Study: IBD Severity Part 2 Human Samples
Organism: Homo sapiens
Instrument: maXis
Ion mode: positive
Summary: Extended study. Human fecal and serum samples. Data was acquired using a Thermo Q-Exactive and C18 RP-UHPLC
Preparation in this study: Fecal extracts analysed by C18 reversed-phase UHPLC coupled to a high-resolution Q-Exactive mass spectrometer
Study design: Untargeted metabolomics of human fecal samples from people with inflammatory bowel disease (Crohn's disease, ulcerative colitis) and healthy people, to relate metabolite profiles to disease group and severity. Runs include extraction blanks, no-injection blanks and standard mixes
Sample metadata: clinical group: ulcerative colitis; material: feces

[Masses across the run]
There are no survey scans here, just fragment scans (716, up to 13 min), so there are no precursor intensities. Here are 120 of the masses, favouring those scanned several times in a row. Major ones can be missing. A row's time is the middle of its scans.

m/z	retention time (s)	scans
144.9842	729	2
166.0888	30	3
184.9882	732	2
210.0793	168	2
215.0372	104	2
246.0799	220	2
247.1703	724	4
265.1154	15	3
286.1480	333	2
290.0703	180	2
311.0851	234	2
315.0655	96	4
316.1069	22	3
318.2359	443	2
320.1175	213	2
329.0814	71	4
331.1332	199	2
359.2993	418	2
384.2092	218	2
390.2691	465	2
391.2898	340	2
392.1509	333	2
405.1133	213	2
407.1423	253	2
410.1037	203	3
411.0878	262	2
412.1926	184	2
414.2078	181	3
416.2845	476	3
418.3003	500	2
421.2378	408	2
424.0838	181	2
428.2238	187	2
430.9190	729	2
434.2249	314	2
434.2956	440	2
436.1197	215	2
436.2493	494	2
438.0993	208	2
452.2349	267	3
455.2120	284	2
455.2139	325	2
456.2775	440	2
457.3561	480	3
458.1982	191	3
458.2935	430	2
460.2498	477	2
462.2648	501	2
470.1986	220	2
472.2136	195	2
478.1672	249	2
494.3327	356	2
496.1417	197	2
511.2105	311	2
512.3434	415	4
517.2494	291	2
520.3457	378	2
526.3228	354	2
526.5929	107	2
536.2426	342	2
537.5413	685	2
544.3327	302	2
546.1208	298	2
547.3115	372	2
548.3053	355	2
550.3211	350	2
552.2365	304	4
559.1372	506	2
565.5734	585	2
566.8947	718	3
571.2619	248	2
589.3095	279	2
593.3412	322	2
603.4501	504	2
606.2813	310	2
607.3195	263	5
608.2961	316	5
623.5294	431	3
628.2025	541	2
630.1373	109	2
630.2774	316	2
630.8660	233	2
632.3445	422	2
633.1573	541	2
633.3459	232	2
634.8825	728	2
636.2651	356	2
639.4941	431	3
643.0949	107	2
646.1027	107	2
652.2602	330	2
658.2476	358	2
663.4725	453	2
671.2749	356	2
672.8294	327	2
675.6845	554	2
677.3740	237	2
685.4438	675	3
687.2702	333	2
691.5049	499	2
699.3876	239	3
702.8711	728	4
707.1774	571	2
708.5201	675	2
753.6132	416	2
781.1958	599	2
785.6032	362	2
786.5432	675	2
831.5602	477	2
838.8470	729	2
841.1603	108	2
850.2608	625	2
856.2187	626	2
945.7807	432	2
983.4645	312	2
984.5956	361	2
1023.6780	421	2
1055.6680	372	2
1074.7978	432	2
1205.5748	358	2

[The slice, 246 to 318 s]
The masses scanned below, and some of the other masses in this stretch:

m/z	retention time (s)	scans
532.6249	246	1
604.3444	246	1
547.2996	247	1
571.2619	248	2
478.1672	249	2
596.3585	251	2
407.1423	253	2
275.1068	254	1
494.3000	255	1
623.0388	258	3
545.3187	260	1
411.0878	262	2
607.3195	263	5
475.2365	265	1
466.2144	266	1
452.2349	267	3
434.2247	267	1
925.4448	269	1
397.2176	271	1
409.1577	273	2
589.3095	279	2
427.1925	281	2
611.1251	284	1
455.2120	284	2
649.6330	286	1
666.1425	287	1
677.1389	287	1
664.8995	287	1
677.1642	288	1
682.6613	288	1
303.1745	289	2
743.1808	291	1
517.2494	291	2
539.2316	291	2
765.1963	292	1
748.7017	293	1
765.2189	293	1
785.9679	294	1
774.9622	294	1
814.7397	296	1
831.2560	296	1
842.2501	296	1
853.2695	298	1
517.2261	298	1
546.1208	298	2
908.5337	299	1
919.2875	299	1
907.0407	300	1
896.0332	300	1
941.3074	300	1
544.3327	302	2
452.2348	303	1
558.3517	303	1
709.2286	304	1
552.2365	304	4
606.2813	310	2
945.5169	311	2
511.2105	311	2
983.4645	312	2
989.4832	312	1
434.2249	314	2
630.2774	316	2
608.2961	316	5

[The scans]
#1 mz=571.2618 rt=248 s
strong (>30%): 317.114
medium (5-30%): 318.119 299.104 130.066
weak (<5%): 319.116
Likely formula C32H34N4O6 ([M+H]+, ion C32H35N4O6+). Estimated probability 0.80.
Peaks:
  m/z 130.066 C9H8N+

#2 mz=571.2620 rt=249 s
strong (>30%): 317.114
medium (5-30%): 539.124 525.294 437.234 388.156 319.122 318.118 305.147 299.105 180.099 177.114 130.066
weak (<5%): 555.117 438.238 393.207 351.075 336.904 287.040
Likely formula C32H34N4O6 ([M+H]+, ion C32H35N4O6+). This scan alone may not settle the call. Estimated probability 0.76.
Peaks:
  m/z 130.066 C9H8N+
  m/z 299.105 C21H15O2+

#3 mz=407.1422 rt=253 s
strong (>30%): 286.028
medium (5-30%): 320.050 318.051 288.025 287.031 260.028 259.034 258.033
C20H23ClN2O5, seen as [M+H]+; assigned to Amlodipine metabolite M9, CCOC(=O)c1c(COCCN)nc(C)c(C(=O)OC)c1-c1ccccc1Cl. Much of the strong signal is not assigned to this ion.

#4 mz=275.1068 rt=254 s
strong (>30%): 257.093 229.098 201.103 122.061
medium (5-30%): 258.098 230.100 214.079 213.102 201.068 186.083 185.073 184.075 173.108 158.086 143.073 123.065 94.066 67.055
Likely formula C14H14N2O4 ([M+H]+, ion C14H15N2O4+). Estimated probability 0.91. Class: Pyridines and derivatives.
Peaks:
  m/z 67.055 C5H7+
  m/z 94.066 C6H8N+ (C8H7NO4 lost)
  m/z 122.061 C7H8NO+ (C7H7NO3 lost)
  m/z 173.108 C11H13N2+ (C3H2O4 lost)
  m/z 201.103 C12H13N2O+ (C2H2O3 lost)
  m/z 213.102 C13H13N2O+ (CH2O3 lost)
  m/z 229.098 C13H13N2O2+ (CH2O2 lost)
  m/z 257.093 C14H13N2O3+ (H2O lost)

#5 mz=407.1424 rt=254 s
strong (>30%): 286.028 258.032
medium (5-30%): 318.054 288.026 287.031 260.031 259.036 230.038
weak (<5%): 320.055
C20H23ClN2O5, seen as [M+H]+; assigned to Amlodipine metabolite M9, CCOC(=O)c1c(COCCN)nc(C)c(C(=O)OC)c1-c1ccccc1Cl. Much of the strong signal is not assigned to this ion.

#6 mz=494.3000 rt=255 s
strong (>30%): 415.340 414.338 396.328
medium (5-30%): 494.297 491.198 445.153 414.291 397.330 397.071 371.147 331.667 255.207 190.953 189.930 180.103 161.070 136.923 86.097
Likely formula C27H43NO5S ([M+H]+, ion C27H44NO5S+). This scan alone may not settle the call. Estimated probability 0.74.
Peaks:
  m/z 86.097 C5H12N+
  m/z 255.207 C19H27+
  m/z 396.328 C27H42NO+ (H2O4S lost)
  m/z 414.338 C27H44NO2+ (SO3 lost)

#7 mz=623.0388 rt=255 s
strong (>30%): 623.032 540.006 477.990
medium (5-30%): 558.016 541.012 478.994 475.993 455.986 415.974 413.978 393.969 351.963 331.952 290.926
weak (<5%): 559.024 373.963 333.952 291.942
Likely inorganic or metal-containing ion. This scan alone may not settle the call. Estimated probability 0.74.

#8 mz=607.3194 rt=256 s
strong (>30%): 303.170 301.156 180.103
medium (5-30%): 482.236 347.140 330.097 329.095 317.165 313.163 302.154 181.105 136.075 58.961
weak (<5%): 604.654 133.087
Likely formula C33H42N4O7 ([M+H]+, ion C33H43N4O7+). Estimated probability 0.79. Class: Tetrapyrroles and derivatives. This scan alone may not settle the call.
Peaks:
  m/z 136.075 C8H10NO+
  m/z 180.103 C10H14NO2+
  m/z 302.154 C21H20NO+
  m/z 317.165 C21H21N2O+
  m/z 329.095 C25H13O+
  m/z 330.097 C17H16NO6+
  m/z 347.140 C21H19N2O3+
  m/z 482.236 C30H32N3O3+

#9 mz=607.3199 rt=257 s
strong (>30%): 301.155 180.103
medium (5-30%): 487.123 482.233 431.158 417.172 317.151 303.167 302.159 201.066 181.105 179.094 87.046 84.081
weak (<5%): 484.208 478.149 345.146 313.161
Likely formula C33H42N4O7 ([M+H]+, ion C33H43N4O7+). Estimated probability 0.81. Class: Tetrapyrroles and derivatives. This scan alone may not settle the call.
Peaks:
  m/z 84.081 C5H10N+
  m/z 180.103 C10H14NO2+
  m/z 201.066 C11H9N2O2+
  m/z 482.233 C31H32NO4+

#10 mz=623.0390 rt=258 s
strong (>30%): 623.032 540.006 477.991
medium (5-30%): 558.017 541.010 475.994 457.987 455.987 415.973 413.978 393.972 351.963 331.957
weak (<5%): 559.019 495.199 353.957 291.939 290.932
Likely inorganic or metal-containing ion. This scan alone may not settle the call. Estimated probability 0.75.

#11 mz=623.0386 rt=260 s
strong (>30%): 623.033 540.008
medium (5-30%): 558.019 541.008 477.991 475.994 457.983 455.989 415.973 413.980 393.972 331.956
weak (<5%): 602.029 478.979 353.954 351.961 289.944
Likely inorganic or metal-containing ion. This scan alone may not settle the call. Estimated probability 0.77.

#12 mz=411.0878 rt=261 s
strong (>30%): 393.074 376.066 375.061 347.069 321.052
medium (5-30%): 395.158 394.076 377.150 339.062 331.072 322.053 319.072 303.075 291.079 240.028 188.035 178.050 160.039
Ion formula probably C20H15N2O8+. Estimated probability 0.58.
Candidates for C20H14N2O8 [M+H]+, with the chance of each:
  29% O=C1C=C(Nc2ccc(O)c(C(=O)O)c2)C(=O)C=C1Nc1ccc(O)c(C(=O)O)c1
  71% something else
Peaks:
  m/z 160.039 C9H6NO2+
  m/z 178.050 C9H8NO3+
  m/z 303.075 C18H11N2O3+ (C2H4O5 lost)
  m/z 319.072 C18H11N2O4+ (C2H4O4 lost)
  m/z 321.052 C17H9N2O5+ (C3H6O3 lost)
  m/z 331.072 C19H11N2O4+ (CH4O4 lost)
  m/z 339.062 C17H11N2O6+ (C3H4O2 lost)
  m/z 375.061 C20H11N2O6+ (2 H2O lost)
  m/z 393.074 C20H13N2O7+ (H2O lost)

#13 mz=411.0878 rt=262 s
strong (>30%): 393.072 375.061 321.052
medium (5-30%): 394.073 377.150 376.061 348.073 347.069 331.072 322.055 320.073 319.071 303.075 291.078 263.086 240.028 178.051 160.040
Ion formula probably C20H15N2O8+. Estimated probability 0.58.
Candidates for C20H14N2O8 [M+H]+, with the chance of each:
  29% O=C1C=C(Nc2ccc(O)c(C(=O)O)c2)C(=O)C=C1Nc1ccc(O)c(C(=O)O)c1
  71% something else
Peaks:
  m/z 160.040 C9H6NO2+
  m/z 291.078 C17H11N2O3+ (C3H4O5 lost)
  m/z 303.075 C18H11N2O3+ (C2H4O5 lost)
  m/z 319.071 C18H11N2O4+ (C2H4O4 lost)
  m/z 321.052 C17H9N2O5+ (C3H6O3 lost)
  m/z 331.072 C19H11N2O4+ (CH4O4 lost)
  m/z 375.061 C20H11N2O6+ (2 H2O lost)
  m/z 393.072 C20H13N2O7+ (H2O lost)

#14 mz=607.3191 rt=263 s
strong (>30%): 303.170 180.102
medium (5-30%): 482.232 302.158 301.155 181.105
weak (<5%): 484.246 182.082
Likely formula C33H42N4O7 ([M+H]+, ion C33H43N4O7+). Estimated probability 0.87. Class: Tetrapyrroles and derivatives.
Peaks:
  m/z 180.102 C10H14NO2+
  m/z 182.082 C9H12NO3+
  m/z 482.232 C31H32NO4+

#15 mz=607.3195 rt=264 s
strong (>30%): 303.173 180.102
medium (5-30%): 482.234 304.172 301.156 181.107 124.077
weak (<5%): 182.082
Likely formula C33H42N4O7 ([M+H]+, ion C33H43N4O7+). Estimated probability 0.87. Class: Tetrapyrroles and derivatives.
Peaks:
  m/z 124.077 C7H10NO+
  m/z 180.102 C10H14NO2+
  m/z 182.082 C9H12NO3+
  m/z 303.173 C22H23O+
  m/z 304.172 C14H26NO6+
  m/z 482.234 C31H32NO4+

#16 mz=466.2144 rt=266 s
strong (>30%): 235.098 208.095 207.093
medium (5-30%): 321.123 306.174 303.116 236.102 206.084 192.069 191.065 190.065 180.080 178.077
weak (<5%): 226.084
Likely formula C24H27N5O5 ([M+H]+, ion C24H28N5O5+). Estimated probability 0.96. Class: Carboxylic acids and derivatives.
Candidates for C24H27N5O5 [M+H]+, with the chance of each:
  22% CC(C)C(C(=O)O)N(Cc1ccc(-c2ccccc2-c2nn[nH]n2)cc1)C(=O)CCCC(=O)O (in silico)
  78% something else
Peaks:
  m/z 180.080 C13H10N+
  m/z 190.065 C14H8N+
  m/z 191.065 C6H11N2O5+
  m/z 321.123 C19H17N2O3+ (C5H11N3O2 lost)

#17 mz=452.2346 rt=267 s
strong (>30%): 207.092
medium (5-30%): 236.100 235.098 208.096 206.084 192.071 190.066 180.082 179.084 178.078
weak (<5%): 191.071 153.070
C24H29N5O4, seen as [M+H]+; assigned to Valeryl-4-hydroxyvalsartan, CC(O)CCC(=O)N(Cc1ccc(-c2ccccc2-c2nn[nH]n2)cc1)C(C(=O)O)C(C)C. Estimated probability 0.94. Class: Carboxylic acids and derivatives.
Candidates for C24H29N5O4 [M+H]+, with the chance of each:
  94% Valeryl-4-hydroxyvalsartan, CC(O)CCC(=O)N(Cc1ccc(-c2ccccc2-c2nn[nH]n2)cc1)C(C(=O)O)C(C)C
  6% something else
Peaks:
  m/z 153.070 C12H9+
  m/z 179.084 C14H11+
  m/z 180.082 C13H10N+
  m/z 190.066 C14H8N+
  m/z 207.092 C14H11N2+

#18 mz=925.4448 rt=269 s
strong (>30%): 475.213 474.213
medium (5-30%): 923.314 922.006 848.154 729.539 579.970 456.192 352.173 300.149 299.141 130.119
Elutes with scan 17, and together they fit one molecule, C24H29N5O4, as [M+H]+ there and [2M+Na]+ here. Tentatively Valeryl-4-hydroxyvalsartan, CC(O)CCC(=O)N(Cc1ccc(-c2ccccc2-c2nn[nH]n2)cc1)C(C(=O)O)C(C)C (C24H29N5O4, [2M+Na]+). Estimated probability 0.64. Class: Carboxylic acids and derivatives. Another ion of the same compound would help confirm this.

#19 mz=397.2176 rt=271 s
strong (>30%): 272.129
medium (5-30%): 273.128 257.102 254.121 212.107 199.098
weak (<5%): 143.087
The ion is C23H29N2O4+. Estimated probability 0.97.
Peaks:
  m/z 143.087 C11H11+
  m/z 212.107 C14H14NO+ (C9H15NO3 lost)
  m/z 272.129 C16H18NO3+ (C7H11NO lost)
  m/z 273.128 C20H17O+

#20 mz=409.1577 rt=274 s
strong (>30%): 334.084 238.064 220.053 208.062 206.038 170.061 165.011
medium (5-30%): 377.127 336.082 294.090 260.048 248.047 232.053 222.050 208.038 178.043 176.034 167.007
C20H25ClN2O5, seen as [M+H]+; assigned to amlodipine, CCOC(=O)C1=C(COCCN)NC(C)=C(C(=O)OC)C1c1ccccc1Cl. Estimated probability 0.96.
Candidates for C20H25ClN2O5 [M+H]+, with the chance of each:
  96% amlodipine, CCOC(=O)C1=C(COCCN)NC(C)=C(C(=O)OC)C1c1ccccc1Cl
  4% something else
Peaks:
  m/z 165.011 C9H6ClO+
  m/z 170.061 C11H8NO+
  m/z 176.034 C9H6NO3+
  m/z 178.043 C10H9ClN+
  m/z 206.038 C11H9ClNO+
  m/z 220.053 C12H11ClNO+ (C8H15NO4 lost)
  m/z 222.050 C8H13ClNO4+ (C12H13NO lost)
  m/z 232.053 C13H11ClNO+ (C7H15NO4 lost)
  m/z 238.064 C12H13ClNO2+ (C8H13NO3 lost)
  m/z 248.047 C13H11ClNO2+ (C7H15NO3 lost)
  m/z 260.048 C14H11ClNO2+ (C6H15NO3 lost)
  m/z 334.084 C17H17ClNO4+ (C3H9NO lost)
  m/z 377.127 C19H22ClN2O4+ (CH4O lost)

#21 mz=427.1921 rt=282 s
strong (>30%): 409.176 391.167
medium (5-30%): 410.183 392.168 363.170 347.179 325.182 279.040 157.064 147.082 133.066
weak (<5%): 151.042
Likely formula C23H26N2O6 ([M+H]+, ion C23H27N2O6+). This scan alone may not settle the call. Estimated probability 0.88.
Peaks:
  m/z 133.066 C9H9O+
  m/z 157.064 C11H9O+
  m/z 325.182 C21H25O3+ (C2H2N2O3 lost)
  m/z 363.170 C22H23N2O3+ (CH2O2 + H2O lost)
  m/z 391.167 C23H23N2O4+ (2 H2O lost)
  m/z 409.176 C23H25N2O5+ (H2O lost)

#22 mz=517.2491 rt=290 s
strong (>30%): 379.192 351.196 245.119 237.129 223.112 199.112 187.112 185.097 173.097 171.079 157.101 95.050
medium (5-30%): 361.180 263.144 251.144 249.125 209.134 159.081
Likely formula C28H36O9 ([M+H]+, ion C28H37O9+). Estimated probability 0.94.
Peaks:
  m/z 95.050 C6H7O+
  m/z 157.101 C12H13+
  m/z 159.081 C11H11O+
  m/z 171.079 C12H11O+
  m/z 173.097 C12H13O+
  m/z 185.097 C13H13O+
  m/z 187.112 C13H15O+
  m/z 199.112 C14H15O+
  m/z 223.112 C16H15O+
  m/z 237.129 C17H17O+
  m/z 249.125 C18H17O+
  m/z 251.144 C18H19O+
  m/z 263.144 C19H19O+
  m/z 361.180 C17H29O8+ (C11H8O lost)

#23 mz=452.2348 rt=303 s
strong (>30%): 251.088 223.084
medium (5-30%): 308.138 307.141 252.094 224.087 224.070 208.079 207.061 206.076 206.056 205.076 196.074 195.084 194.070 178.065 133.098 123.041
Likely formula C24H29N5O4 ([M+H]+, ion C24H30N5O4+). This scan alone may not settle the call. Estimated probability 0.77.
Peaks:
  m/z 133.098 C5H13N2O2+
  m/z 178.065 C13H8N+
  m/z 194.070 C12H8N3+
  m/z 195.084 C8H11N4O2+
  m/z 196.074 C13H10NO+
  m/z 205.076 C14H9N2+
  m/z 206.056 C9H8N3O3+
  m/z 224.070 C14H10NO2+
  m/z 308.138 C18H18N3O2+ (C6H12N2O2 lost)

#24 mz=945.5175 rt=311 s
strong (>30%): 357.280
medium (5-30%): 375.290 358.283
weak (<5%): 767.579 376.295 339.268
The ion is C48H81O14S2+. Estimated probability 0.99. Class: Steroids and steroid derivatives.
Candidates for C24H40O7S [2M+H]+, with the chance of each:
  13% Ursodeoxycholic acid 3-sulfate, CC(CCC(=O)O)C1CCC2C3C(O)CC4CC(OS(=O)(=O)O)CCC4(C)C3CCC12C
  12% CC(CCC(=O)O)C1CCC2C3CCC4CC(OS(=O)(=O)O)CCC4(C)C3CC(O)C12C
  6% deoxycholic acid 12-sulfate, CC(CCC(=O)O)C1CCC2C3CCC4CC(O)CCC4(C)C3CC(OS(=O)(=O)O)C12C
  4% Chenodeoxycholic acid sulfate, CC(CCC(=O)O)C1CCC2C3C(OS(=O)(=O)O)CC4CC(O)CCC4(C)C3CCC12C
  65% something else

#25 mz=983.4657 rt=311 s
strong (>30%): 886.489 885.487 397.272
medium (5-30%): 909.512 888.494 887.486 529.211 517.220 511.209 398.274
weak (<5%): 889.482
The ion is C48H80KO14S2+. Another ion of the same compound would help confirm this. Estimated probability 0.91.

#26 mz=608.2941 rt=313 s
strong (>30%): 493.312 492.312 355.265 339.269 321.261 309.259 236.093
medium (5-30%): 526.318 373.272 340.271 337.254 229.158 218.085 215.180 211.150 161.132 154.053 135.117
Ion formula probably C28H50NO9S2+. Estimated probability 0.78. Class: Steroids and steroid derivatives.
Peaks:
  m/z 135.117 C10H15+
  m/z 154.053 C4H12NO3S+
  m/z 161.132 C12H17+
  m/z 211.150 C13H23S+
  m/z 218.085 C9H16NO3S+
  m/z 229.158 C16H21O+
  m/z 339.269 C21H39OS+
  m/z 355.265 C21H39O2S+
  m/z 526.318 C28H48NO6S+ (H2O3S lost)

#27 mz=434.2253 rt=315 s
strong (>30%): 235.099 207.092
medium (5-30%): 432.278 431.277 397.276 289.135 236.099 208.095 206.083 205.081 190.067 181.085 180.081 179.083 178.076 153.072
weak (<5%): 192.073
Ion formula probably C24H28N5O3+. This scan alone may not settle the call. Estimated probability 0.60.
Candidates, with the chance of each:
  19% Valeryl-4-hydroxyvalsartan, CC(O)CCC(=O)N(Cc1ccc(-c2ccccc2-c2nn[nH]n2)cc1)C(C(=O)O)C(C)C as [M+H-H2O]+
  14% C=CCCC(=O)N(Cc1ccc(-c2ccccc2-c2nn[nH]n2)cc1)C(C(=O)O)C(C)C as [M+H]+
  67% something else
Peaks:
  m/z 179.083 C14H11+
  m/z 180.081 C13H10N+
  m/z 207.092 C14H11N2+
  m/z 235.099 C14H11N4+ (C10H17NO3 lost)
  m/z 289.135 C19H17N2O+ (C5H11N3O2 lost)

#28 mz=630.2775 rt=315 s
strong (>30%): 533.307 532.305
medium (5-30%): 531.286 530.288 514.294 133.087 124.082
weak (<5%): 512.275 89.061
Ion formula probably C28H49NNaO9S2+. Another ion of the same compound would help confirm this. Estimated probability 0.77.
Peaks:
  m/z 89.061 C4H9O2+
  m/z 532.305 C28H47NNaO5S+ (H2O4S lost)

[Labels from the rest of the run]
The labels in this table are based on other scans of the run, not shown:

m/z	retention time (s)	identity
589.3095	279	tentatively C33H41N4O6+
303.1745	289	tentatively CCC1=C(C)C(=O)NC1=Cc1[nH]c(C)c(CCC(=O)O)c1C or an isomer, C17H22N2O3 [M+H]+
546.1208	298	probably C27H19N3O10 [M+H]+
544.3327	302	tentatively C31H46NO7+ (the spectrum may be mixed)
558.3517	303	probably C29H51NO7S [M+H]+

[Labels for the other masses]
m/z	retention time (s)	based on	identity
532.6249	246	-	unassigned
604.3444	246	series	probably a PEG-type polymer or detergent, in a series with steps of C2H4O
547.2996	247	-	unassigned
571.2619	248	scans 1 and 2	probably C32H34N4O6 [M+H]+
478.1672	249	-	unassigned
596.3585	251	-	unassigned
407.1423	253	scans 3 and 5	likely Amlodipine metabolite M9, C20H23ClN2O5 [M+H]+ (the spectrum may be mixed)
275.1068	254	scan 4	probably C14H14N2O4 [M+H]+
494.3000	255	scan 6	probably C27H43NO5S [M+H]+
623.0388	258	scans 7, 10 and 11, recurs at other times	probably an inorganic or metal-containing ion (perhaps background, or a peak's tail)
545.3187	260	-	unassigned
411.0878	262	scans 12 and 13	tentatively C20H15N2O8+
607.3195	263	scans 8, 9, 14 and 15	probably C33H42N4O7 [M+H]+
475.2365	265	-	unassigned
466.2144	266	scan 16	probably C24H27N5O5 [M+H]+
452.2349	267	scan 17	Valeryl-4-hydroxyvalsartan, C24H29N5O4 [M+H]+
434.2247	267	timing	probably [M+H-H2O]+ of the molecule that gives 452.2349 (Valeryl-4-hydroxyvalsartan)
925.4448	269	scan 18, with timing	probably [2M+Na]+ of the molecule that gives 452.2349 (Valeryl-4-hydroxyvalsartan)
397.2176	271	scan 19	C23H29N2O4+
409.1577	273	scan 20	amlodipine, C20H25ClN2O5 [M+H]+
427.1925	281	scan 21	probably C23H26N2O6 [M+H]+
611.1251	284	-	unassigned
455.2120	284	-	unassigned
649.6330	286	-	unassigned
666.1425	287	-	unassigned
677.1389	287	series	probably a PEG-type polymer or detergent, in a series with steps of C2H4O
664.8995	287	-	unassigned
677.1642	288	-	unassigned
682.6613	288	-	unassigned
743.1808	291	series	probably a PEG-type polymer or detergent, in a series with steps of C2H4O
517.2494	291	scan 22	probably C28H36O9 [M+H]+
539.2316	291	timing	probably [M+Na]+ of the molecule that gives 517.2494 (C28H36O9)
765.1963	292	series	probably a PEG-type polymer or detergent, in a series with steps of C2H4O
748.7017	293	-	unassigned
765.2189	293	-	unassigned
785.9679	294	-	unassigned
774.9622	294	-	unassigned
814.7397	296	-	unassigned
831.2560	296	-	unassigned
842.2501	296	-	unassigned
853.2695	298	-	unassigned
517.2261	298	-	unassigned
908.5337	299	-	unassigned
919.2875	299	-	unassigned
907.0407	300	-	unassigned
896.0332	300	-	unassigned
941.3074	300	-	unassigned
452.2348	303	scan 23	probably C24H29N5O4 [M+H]+
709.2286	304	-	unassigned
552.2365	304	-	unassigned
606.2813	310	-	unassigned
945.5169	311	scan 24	C48H81O14S2+
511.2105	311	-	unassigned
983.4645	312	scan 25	probably C48H80KO14S2+
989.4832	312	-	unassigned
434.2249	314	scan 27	tentatively C24H28N5O3+
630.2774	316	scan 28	tentatively C28H49NNaO9S2+
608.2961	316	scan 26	tentatively C28H50NO9S2+

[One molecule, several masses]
- At 267 s, 3 masses probably come from one molecule, Valeryl-4-hydroxyvalsartan (C24H29N5O4): 452.2349 [M+H]+, 434.2247 [M+H-H2O]+ and 925.4448 [2M+Na]+.
- At 291 s, 2 masses probably come from one molecule, C28H36O9: 517.2494 [M+H]+ and 539.2316 [M+Na]+.